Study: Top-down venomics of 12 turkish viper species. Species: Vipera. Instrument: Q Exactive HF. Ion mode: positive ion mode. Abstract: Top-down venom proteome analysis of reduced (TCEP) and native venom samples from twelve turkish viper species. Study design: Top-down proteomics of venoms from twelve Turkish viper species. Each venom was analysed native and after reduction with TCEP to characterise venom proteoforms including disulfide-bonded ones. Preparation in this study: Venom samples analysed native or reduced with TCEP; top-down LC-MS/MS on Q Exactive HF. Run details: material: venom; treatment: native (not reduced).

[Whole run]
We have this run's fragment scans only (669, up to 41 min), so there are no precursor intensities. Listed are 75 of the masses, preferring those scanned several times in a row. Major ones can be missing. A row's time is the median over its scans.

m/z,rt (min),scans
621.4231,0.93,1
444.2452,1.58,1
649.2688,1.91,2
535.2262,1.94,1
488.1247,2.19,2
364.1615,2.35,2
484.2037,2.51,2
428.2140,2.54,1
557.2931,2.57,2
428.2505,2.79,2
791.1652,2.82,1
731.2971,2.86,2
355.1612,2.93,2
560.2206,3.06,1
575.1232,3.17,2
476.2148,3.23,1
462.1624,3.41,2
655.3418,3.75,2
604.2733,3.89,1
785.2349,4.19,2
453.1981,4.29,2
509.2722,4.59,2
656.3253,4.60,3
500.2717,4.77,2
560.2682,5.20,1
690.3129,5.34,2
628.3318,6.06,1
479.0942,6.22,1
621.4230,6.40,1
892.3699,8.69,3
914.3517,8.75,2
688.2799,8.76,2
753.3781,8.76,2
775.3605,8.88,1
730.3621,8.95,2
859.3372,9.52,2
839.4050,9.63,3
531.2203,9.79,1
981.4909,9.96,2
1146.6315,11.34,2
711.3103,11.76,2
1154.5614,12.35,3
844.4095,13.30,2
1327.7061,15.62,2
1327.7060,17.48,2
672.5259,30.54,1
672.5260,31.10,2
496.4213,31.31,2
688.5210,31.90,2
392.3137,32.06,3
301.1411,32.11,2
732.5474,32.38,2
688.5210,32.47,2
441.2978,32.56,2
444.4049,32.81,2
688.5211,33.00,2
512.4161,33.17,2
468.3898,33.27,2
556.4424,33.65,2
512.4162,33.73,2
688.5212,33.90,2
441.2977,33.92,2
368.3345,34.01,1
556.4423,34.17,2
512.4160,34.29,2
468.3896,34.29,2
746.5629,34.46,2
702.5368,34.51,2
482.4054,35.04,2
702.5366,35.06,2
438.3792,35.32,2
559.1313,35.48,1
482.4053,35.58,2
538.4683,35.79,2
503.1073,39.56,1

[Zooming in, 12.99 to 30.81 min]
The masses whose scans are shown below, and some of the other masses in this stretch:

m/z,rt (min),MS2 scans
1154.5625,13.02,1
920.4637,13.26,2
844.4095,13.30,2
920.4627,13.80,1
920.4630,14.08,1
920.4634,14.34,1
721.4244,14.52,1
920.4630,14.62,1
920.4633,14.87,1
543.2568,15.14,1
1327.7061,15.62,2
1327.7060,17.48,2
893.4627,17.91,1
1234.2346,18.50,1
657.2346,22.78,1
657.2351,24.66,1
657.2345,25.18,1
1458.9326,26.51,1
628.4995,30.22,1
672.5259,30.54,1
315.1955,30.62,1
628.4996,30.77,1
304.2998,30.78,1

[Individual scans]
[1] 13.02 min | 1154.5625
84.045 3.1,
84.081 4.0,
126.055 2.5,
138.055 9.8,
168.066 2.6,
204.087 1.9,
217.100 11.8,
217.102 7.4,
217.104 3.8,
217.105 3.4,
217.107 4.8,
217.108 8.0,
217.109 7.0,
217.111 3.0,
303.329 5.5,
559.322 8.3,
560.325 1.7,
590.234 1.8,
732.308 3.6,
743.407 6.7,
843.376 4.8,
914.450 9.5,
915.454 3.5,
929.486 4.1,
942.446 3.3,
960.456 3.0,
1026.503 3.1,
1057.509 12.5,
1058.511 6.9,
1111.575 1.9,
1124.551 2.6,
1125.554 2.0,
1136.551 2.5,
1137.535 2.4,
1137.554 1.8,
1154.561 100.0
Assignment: Fragments with one fitting formula: 168.066 C8H10NO3+, 138.055 C7H8NO2+, 126.055 C6H8NO2+, 84.081 C5H10N+, 84.045 C4H6NO+. Often a marker: 84.081 (lysine or pipecolate immonium), 84.045 (glutamate or glutamine fragment); isomers are possible.

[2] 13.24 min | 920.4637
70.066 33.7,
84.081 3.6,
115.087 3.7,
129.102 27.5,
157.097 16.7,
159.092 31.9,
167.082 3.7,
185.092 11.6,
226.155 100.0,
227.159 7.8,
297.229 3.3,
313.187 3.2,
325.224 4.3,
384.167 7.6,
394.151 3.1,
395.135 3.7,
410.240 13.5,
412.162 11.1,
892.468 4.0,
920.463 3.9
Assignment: Ion C44H62N11O11+, likely [M+H]+ of C44H61N11O11; structure open. Estimated probability 0.91.
Peaks: m/z 920.463 C44H62N11O11+ precursor; m/z 226.155 C11H20N3O2+; m/z 185.092 C8H13N2O3+; m/z 159.092 C10H11N2+; m/z 157.097 C7H13N2O2+; m/z 129.102 C6H13N2O+; m/z 70.066 C4H8N+

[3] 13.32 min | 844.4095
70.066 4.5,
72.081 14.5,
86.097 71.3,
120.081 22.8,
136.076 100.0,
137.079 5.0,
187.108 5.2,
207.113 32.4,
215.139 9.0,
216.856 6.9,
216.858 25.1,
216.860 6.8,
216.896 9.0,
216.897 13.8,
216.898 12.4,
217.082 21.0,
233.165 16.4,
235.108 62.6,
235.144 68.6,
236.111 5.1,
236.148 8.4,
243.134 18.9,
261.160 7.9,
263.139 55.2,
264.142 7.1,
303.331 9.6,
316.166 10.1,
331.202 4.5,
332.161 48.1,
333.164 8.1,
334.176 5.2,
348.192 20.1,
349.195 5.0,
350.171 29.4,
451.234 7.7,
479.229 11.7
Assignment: Fragments with one fitting formula: 136.076 C8H10NO+, 120.081 C8H10N+, 86.097 C5H12N+, 72.081 C4H10N+. Often a marker: 136.076 (tyrosine immonium), 120.081 (phenylalanine immonium), 86.097 (leucine or isoleucine immonium); isomers are possible.

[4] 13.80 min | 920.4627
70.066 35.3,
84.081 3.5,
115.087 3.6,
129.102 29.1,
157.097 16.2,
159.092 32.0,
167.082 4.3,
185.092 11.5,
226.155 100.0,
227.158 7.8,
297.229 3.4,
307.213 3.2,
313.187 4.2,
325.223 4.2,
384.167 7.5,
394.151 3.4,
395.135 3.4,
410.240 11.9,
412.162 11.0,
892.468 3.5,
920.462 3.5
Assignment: Ion C44H62N11O11+, likely [M+H]+ of C44H61N11O11; structure open. Estimated probability 0.91.
Peaks: m/z 920.462 C44H62N11O11+ precursor; m/z 226.155 C11H20N3O2+; m/z 185.092 C8H13N2O3+; m/z 167.082 C8H11N2O2+; m/z 159.092 C10H11N2+; m/z 157.097 C7H13N2O2+; m/z 129.102 C6H13N2O+; m/z 70.066 C4H8N+

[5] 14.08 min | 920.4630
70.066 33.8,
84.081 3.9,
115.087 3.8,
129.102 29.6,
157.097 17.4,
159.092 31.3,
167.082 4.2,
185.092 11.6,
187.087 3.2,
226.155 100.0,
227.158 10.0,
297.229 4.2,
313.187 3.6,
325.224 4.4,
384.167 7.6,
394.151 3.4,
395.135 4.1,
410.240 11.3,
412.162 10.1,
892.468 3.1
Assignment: Ion C44H62N11O11+, likely [M+H]+ of C44H61N11O11; structure open. Estimated probability 0.91.
Peaks: m/z 297.229 C15H29N4O2+; m/z 226.155 C11H20N3O2+; m/z 185.092 C8H13N2O3+; m/z 167.082 C8H11N2O2+; m/z 159.092 C10H11N2+; m/z 157.097 C7H13N2O2+; m/z 129.102 C6H13N2O+; m/z 70.066 C4H8N+

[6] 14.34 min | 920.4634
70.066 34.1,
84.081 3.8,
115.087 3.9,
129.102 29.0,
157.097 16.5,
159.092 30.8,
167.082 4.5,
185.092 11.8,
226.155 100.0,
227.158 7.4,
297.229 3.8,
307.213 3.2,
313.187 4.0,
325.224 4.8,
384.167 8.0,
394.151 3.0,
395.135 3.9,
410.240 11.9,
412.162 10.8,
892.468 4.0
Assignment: Ion C44H62N11O11+, likely [M+H]+ of C44H61N11O11; structure open. Estimated probability 0.91.
Peaks: m/z 226.155 C11H20N3O2+; m/z 185.092 C8H13N2O3+; m/z 167.082 C8H11N2O2+; m/z 159.092 C10H11N2+; m/z 157.097 C7H13N2O2+; m/z 129.102 C6H13N2O+; m/z 70.066 C4H8N+

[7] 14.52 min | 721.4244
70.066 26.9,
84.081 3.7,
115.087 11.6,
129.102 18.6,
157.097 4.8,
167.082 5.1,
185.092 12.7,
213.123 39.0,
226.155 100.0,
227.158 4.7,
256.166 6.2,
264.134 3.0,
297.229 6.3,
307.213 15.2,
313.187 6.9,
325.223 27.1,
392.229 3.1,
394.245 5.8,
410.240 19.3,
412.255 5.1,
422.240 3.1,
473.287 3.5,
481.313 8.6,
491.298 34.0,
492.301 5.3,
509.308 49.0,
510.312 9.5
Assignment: Ion C34H57N8O9+, likely [M+H]+ of C34H56N8O9; structure open. Estimated probability 0.99. Likely class: Polypeptides.
Chance of each structure for C34H56N8O9 [M+H]+: CC(C)C(NC(=O)C(CCCCN)NC(=O)C1CCCN1C(=O)C(CO)NC(=O)C1CCCN1)C(=O)N1CCCC1C(=O)N1CCCC1C(=O)O (in silico) (0.12); something else (0.88)
Peaks: m/z 509.308 C24H41N6O6+; m/z 297.229 C15H29N4O2+; m/z 256.166 C12H22N3O3+; m/z 226.155 C11H20N3O2+; m/z 213.123 C10H17N2O3+; m/z 185.092 C8H13N2O3+; m/z 167.082 C8H11N2O2+; m/z 157.097 C7H13N2O2+; m/z 129.102 C6H13N2O+; m/z 115.087 C5H11N2O+; m/z 70.066 C4H8N+

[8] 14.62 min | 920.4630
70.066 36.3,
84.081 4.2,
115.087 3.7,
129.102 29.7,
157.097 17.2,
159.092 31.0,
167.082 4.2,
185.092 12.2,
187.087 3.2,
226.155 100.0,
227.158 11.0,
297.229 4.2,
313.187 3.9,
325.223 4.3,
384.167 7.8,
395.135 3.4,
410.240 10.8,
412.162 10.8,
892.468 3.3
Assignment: Ion C44H62N11O11+, likely [M+H]+ of C44H61N11O11; structure open. Estimated probability 0.91.
Peaks: m/z 297.229 C15H29N4O2+; m/z 226.155 C11H20N3O2+; m/z 185.092 C8H13N2O3+; m/z 167.082 C8H11N2O2+; m/z 159.092 C10H11N2+; m/z 157.097 C7H13N2O2+; m/z 129.102 C6H13N2O+; m/z 84.081 C5H10N+; m/z 70.066 C4H8N+

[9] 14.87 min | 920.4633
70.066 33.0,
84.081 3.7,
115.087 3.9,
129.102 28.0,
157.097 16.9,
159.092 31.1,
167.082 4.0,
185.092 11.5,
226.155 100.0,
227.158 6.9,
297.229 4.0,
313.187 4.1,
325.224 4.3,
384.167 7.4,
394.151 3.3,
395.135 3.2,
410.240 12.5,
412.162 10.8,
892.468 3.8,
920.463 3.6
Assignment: Ion C44H62N11O11+, likely [M+H]+ of C44H61N11O11; structure open. Estimated probability 0.91.
Peaks: m/z 920.463 C44H62N11O11+ precursor; m/z 226.155 C11H20N3O2+; m/z 185.092 C8H13N2O3+; m/z 167.082 C8H11N2O2+; m/z 159.092 C10H11N2+; m/z 157.097 C7H13N2O2+; m/z 129.102 C6H13N2O+; m/z 70.066 C4H8N+

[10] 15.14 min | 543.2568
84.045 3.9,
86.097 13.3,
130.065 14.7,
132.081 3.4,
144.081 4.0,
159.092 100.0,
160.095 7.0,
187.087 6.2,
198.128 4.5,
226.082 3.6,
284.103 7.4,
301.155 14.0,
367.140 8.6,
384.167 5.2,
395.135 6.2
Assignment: Ion C26H35N6O7+, likely [M+H]+ of C26H34N6O7; structure open. Estimated probability 0.76.
Peaks: m/z 395.135 C20H19N4O5+ (C6H16N2O2 lost); m/z 384.167 C19H22N5O4+ (C7H13NO3 lost); m/z 367.140 C19H19N4O4+ (C7H16N2O3 lost); m/z 301.155 C17H21N2O3+; m/z 284.103 C15H14N3O3+; m/z 198.128 C14H16N+; m/z 187.087 C11H11N2O+; m/z 159.092 C10H11N2+; m/z 144.081 C10H10N+; m/z 130.065 C9H8N+; m/z 86.097 C5H12N+

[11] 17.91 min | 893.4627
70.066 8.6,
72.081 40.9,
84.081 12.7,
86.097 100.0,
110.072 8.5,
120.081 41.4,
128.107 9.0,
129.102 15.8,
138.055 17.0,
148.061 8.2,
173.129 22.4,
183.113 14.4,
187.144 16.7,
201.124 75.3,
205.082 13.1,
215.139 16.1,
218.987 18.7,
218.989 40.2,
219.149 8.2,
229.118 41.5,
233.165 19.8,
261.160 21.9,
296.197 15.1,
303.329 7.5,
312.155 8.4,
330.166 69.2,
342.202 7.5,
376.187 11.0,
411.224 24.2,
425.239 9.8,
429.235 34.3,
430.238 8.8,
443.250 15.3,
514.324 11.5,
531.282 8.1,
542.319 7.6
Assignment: Ion C41H65N8O14+, likely [M+H]+ of C41H64N8O14; structure open. Estimated probability 0.71. Likely class: Carboxylic acids and derivatives.
Chance of each structure for C41H64N8O14 [M+H]+: CC(C)CC(NC(=O)C(CC(N)=O)NC(=O)C(NC(=O)C(N)CCC(=O)O)C(C)C)C(O)CC(C)C(=O)NC(C)C(=O)NC(CCC(=O)O)C(=O)NC(Cc1ccccc1)C(=O)O (0.48); something else (0.52)
Peaks: m/z 376.187 C19H26N3O5+; m/z 342.202 C16H28N3O5+; m/z 330.166 C14H24N3O6+; m/z 312.155 C14H22N3O5+; m/z 296.197 C15H26N3O3+; m/z 261.160 C15H21N2O2+; m/z 233.165 C14H21N2O+; m/z 229.118 C10H17N2O4+; m/z 219.149 C13H19N2O+; m/z 218.989 C5H3N2O8+; m/z 215.139 C10H19N2O3+; m/z 205.082 C7H13N2O5+; m/z 201.124 C9H17N2O3+; m/z 187.144 C9H19N2O2+; m/z 183.113 C9H15N2O2+; m/z 173.129 C8H17N2O2+; m/z 148.061 C5H10NO4+; m/z 138.055 C7H8NO2+; m/z 129.102 C6H13N2O+; m/z 128.107 C7H14NO+; m/z 120.081 C8H10N+; m/z 110.072 C5H8N3+; m/z 86.097 C5H12N+; m/z 84.081 C5H10N+; m/z 72.081 C4H10N+; m/z 70.066 C4H8N+

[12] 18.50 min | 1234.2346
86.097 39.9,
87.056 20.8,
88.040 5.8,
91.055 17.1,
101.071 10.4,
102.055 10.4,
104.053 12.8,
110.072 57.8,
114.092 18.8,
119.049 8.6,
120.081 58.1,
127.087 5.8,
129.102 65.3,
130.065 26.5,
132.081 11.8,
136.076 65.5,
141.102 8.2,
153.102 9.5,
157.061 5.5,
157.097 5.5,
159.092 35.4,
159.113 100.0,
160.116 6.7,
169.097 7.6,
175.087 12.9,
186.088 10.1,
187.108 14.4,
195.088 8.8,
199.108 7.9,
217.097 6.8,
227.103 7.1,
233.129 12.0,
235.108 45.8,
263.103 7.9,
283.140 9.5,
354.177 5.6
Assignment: Fragments with one fitting formula: 169.097 C8H13N2O2+, 159.113 C7H15N2O2+, 159.092 C10H11N2+, 157.097 C7H13N2O2+, 157.061 C6H9N2O3+, 153.102 C8H13N2O+, 141.102 C7H13N2O+, 136.076 C8H10NO+, 132.081 C9H10N+, 130.065 C9H8N+, 129.102 C6H13N2O+, 127.087 C6H11N2O+, 120.081 C8H10N+, 114.092 C6H12NO+, 110.072 C5H8N3+, 102.055 C4H8NO2+, 101.071 C4H9N2O+, 91.055 C7H7+, 88.040 C3H6NO2+, 87.056 C3H7N2O+, 86.097 C5H12N+. Often a marker: 159.092 (tryptophan immonium), 136.076 (tyrosine immonium), 130.065 (indole methylene); isomers are possible.

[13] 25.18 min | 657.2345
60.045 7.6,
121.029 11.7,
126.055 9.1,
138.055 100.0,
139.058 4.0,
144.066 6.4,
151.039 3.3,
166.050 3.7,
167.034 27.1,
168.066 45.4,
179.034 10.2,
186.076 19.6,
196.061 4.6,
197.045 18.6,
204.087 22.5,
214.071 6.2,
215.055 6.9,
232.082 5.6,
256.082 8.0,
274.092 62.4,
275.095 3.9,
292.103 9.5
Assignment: Level 2: 3'-SLN | C25H42N2O19 | [M+H-H2O]+ | CC(=O)NC1C(O)OC(CO)C(OC2OC(CO)C(O)C(OC3(C(=O)O)CC(O)C(NC(C)=O)C(C(O)C(O)CO)O3)C2O)C1O Could also be 6'-SLN (CC(=O)NC1C(O)OC(CO)C(OC2OC(COC3(C(=O)O)CC(O)C(NC(C)=O)C(C(O)C(O)CO)O3)C(O)C(O)C2O)C1O). Belongs to Organooxygen compounds.
Peaks: m/z 292.103 C11H18NO8+; m/z 274.092 C11H16NO7+; m/z 256.082 C11H14NO6+; m/z 232.082 C9H14NO6+; m/z 215.055 C9H11O6+; m/z 214.071 C9H12NO5+; m/z 204.087 C8H14NO5+; m/z 197.045 C9H9O5+; m/z 196.061 C9H10NO4+; m/z 186.076 C8H12NO4+; m/z 179.034 C9H7O4+; m/z 168.066 C8H10NO3+; m/z 167.034 C8H7O4+; m/z 166.050 C8H8NO3+; m/z 151.039 C8H7O3+; m/z 144.066 C6H10NO3+; m/z 138.055 C7H8NO2+; m/z 126.055 C6H8NO2+; m/z 121.029 C7H5O2+

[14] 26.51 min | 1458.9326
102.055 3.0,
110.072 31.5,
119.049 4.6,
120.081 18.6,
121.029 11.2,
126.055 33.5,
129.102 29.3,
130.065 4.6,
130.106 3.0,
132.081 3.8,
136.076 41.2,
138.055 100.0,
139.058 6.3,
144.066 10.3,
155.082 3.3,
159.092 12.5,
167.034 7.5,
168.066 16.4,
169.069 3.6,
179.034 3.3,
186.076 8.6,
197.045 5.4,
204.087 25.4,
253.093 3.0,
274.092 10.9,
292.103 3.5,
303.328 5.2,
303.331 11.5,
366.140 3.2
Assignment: Fragments with one fitting formula: 168.066 C8H10NO3+, 159.092 C10H11N2+, 144.066 C6H10NO3+, 138.055 C7H8NO2+, 136.076 C8H10NO+, 129.102 C6H13N2O+, 126.055 C6H8NO2+, 120.081 C8H10N+, 110.072 C5H8N3+. Often a marker: 136.076 (tyrosine immonium), 120.081 (phenylalanine immonium), 110.072 (histidine immonium); isomers are possible.

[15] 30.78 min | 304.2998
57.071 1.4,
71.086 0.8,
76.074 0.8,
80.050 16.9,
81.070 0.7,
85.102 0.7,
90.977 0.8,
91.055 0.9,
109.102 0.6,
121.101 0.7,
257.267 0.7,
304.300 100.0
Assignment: [M]+ of C21H38N; a weak lead is Cetylpyridinium, CCCCCCCCCCCCCCCC[n+]1ccccc1 or something close to it. Estimated probability 0.68. Likely class: Pyridines and derivatives. This scan alone may not settle the call.
Peaks: m/z 304.300 C21H38N+ precursor; m/z 91.055 C7H7+; m/z 85.102 C6H13+; m/z 81.070 C6H9+; m/z 80.050 C5H6N+; m/z 71.086 C5H11+; m/z 57.071 C4H9+

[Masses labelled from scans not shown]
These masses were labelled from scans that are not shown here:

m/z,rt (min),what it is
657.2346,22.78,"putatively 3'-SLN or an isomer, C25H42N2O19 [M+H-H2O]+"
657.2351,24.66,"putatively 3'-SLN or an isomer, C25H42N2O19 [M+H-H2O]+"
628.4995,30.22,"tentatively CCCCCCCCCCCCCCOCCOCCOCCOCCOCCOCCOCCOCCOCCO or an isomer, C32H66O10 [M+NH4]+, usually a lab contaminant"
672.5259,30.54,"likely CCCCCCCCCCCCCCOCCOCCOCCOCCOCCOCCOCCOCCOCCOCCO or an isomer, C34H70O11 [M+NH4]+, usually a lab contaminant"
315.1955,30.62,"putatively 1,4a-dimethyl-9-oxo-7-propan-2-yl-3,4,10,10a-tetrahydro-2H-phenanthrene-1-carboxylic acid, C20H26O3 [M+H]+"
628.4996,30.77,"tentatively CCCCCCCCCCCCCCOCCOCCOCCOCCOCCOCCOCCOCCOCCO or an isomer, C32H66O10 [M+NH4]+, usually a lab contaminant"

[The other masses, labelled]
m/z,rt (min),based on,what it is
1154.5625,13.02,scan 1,unknown
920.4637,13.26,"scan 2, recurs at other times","probably C44H61N11O11 [M+H]+ (perhaps background, or a peak's tail)"
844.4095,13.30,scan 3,unknown
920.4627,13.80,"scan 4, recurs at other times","probably C44H61N11O11 [M+H]+ (perhaps background, or a peak's tail)"
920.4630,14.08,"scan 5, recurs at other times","probably C44H61N11O11 [M+H]+ (perhaps background, or a peak's tail)"
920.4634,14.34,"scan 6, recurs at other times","probably C44H61N11O11 [M+H]+ (perhaps background, or a peak's tail)"
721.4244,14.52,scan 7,probably C34H56N8O9 [M+H]+
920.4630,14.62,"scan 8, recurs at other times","probably C44H61N11O11 [M+H]+ (perhaps background, or a peak's tail)"
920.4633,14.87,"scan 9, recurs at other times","probably C44H61N11O11 [M+H]+ (perhaps background, or a peak's tail)"
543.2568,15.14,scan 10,probably C26H34N6O7 [M+H]+
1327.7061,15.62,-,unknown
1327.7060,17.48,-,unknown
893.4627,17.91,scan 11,probably C41H64N8O14 [M+H]+
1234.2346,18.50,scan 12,unknown
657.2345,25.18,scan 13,"putatively 3'-SLN or an isomer, C25H42N2O19 [M+H-H2O]+"
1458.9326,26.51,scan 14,unknown
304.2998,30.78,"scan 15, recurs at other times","tentatively Cetylpyridinium or an isomer, C21H38N [M]+, usually a lab contaminant (perhaps background, or a peak's tail)"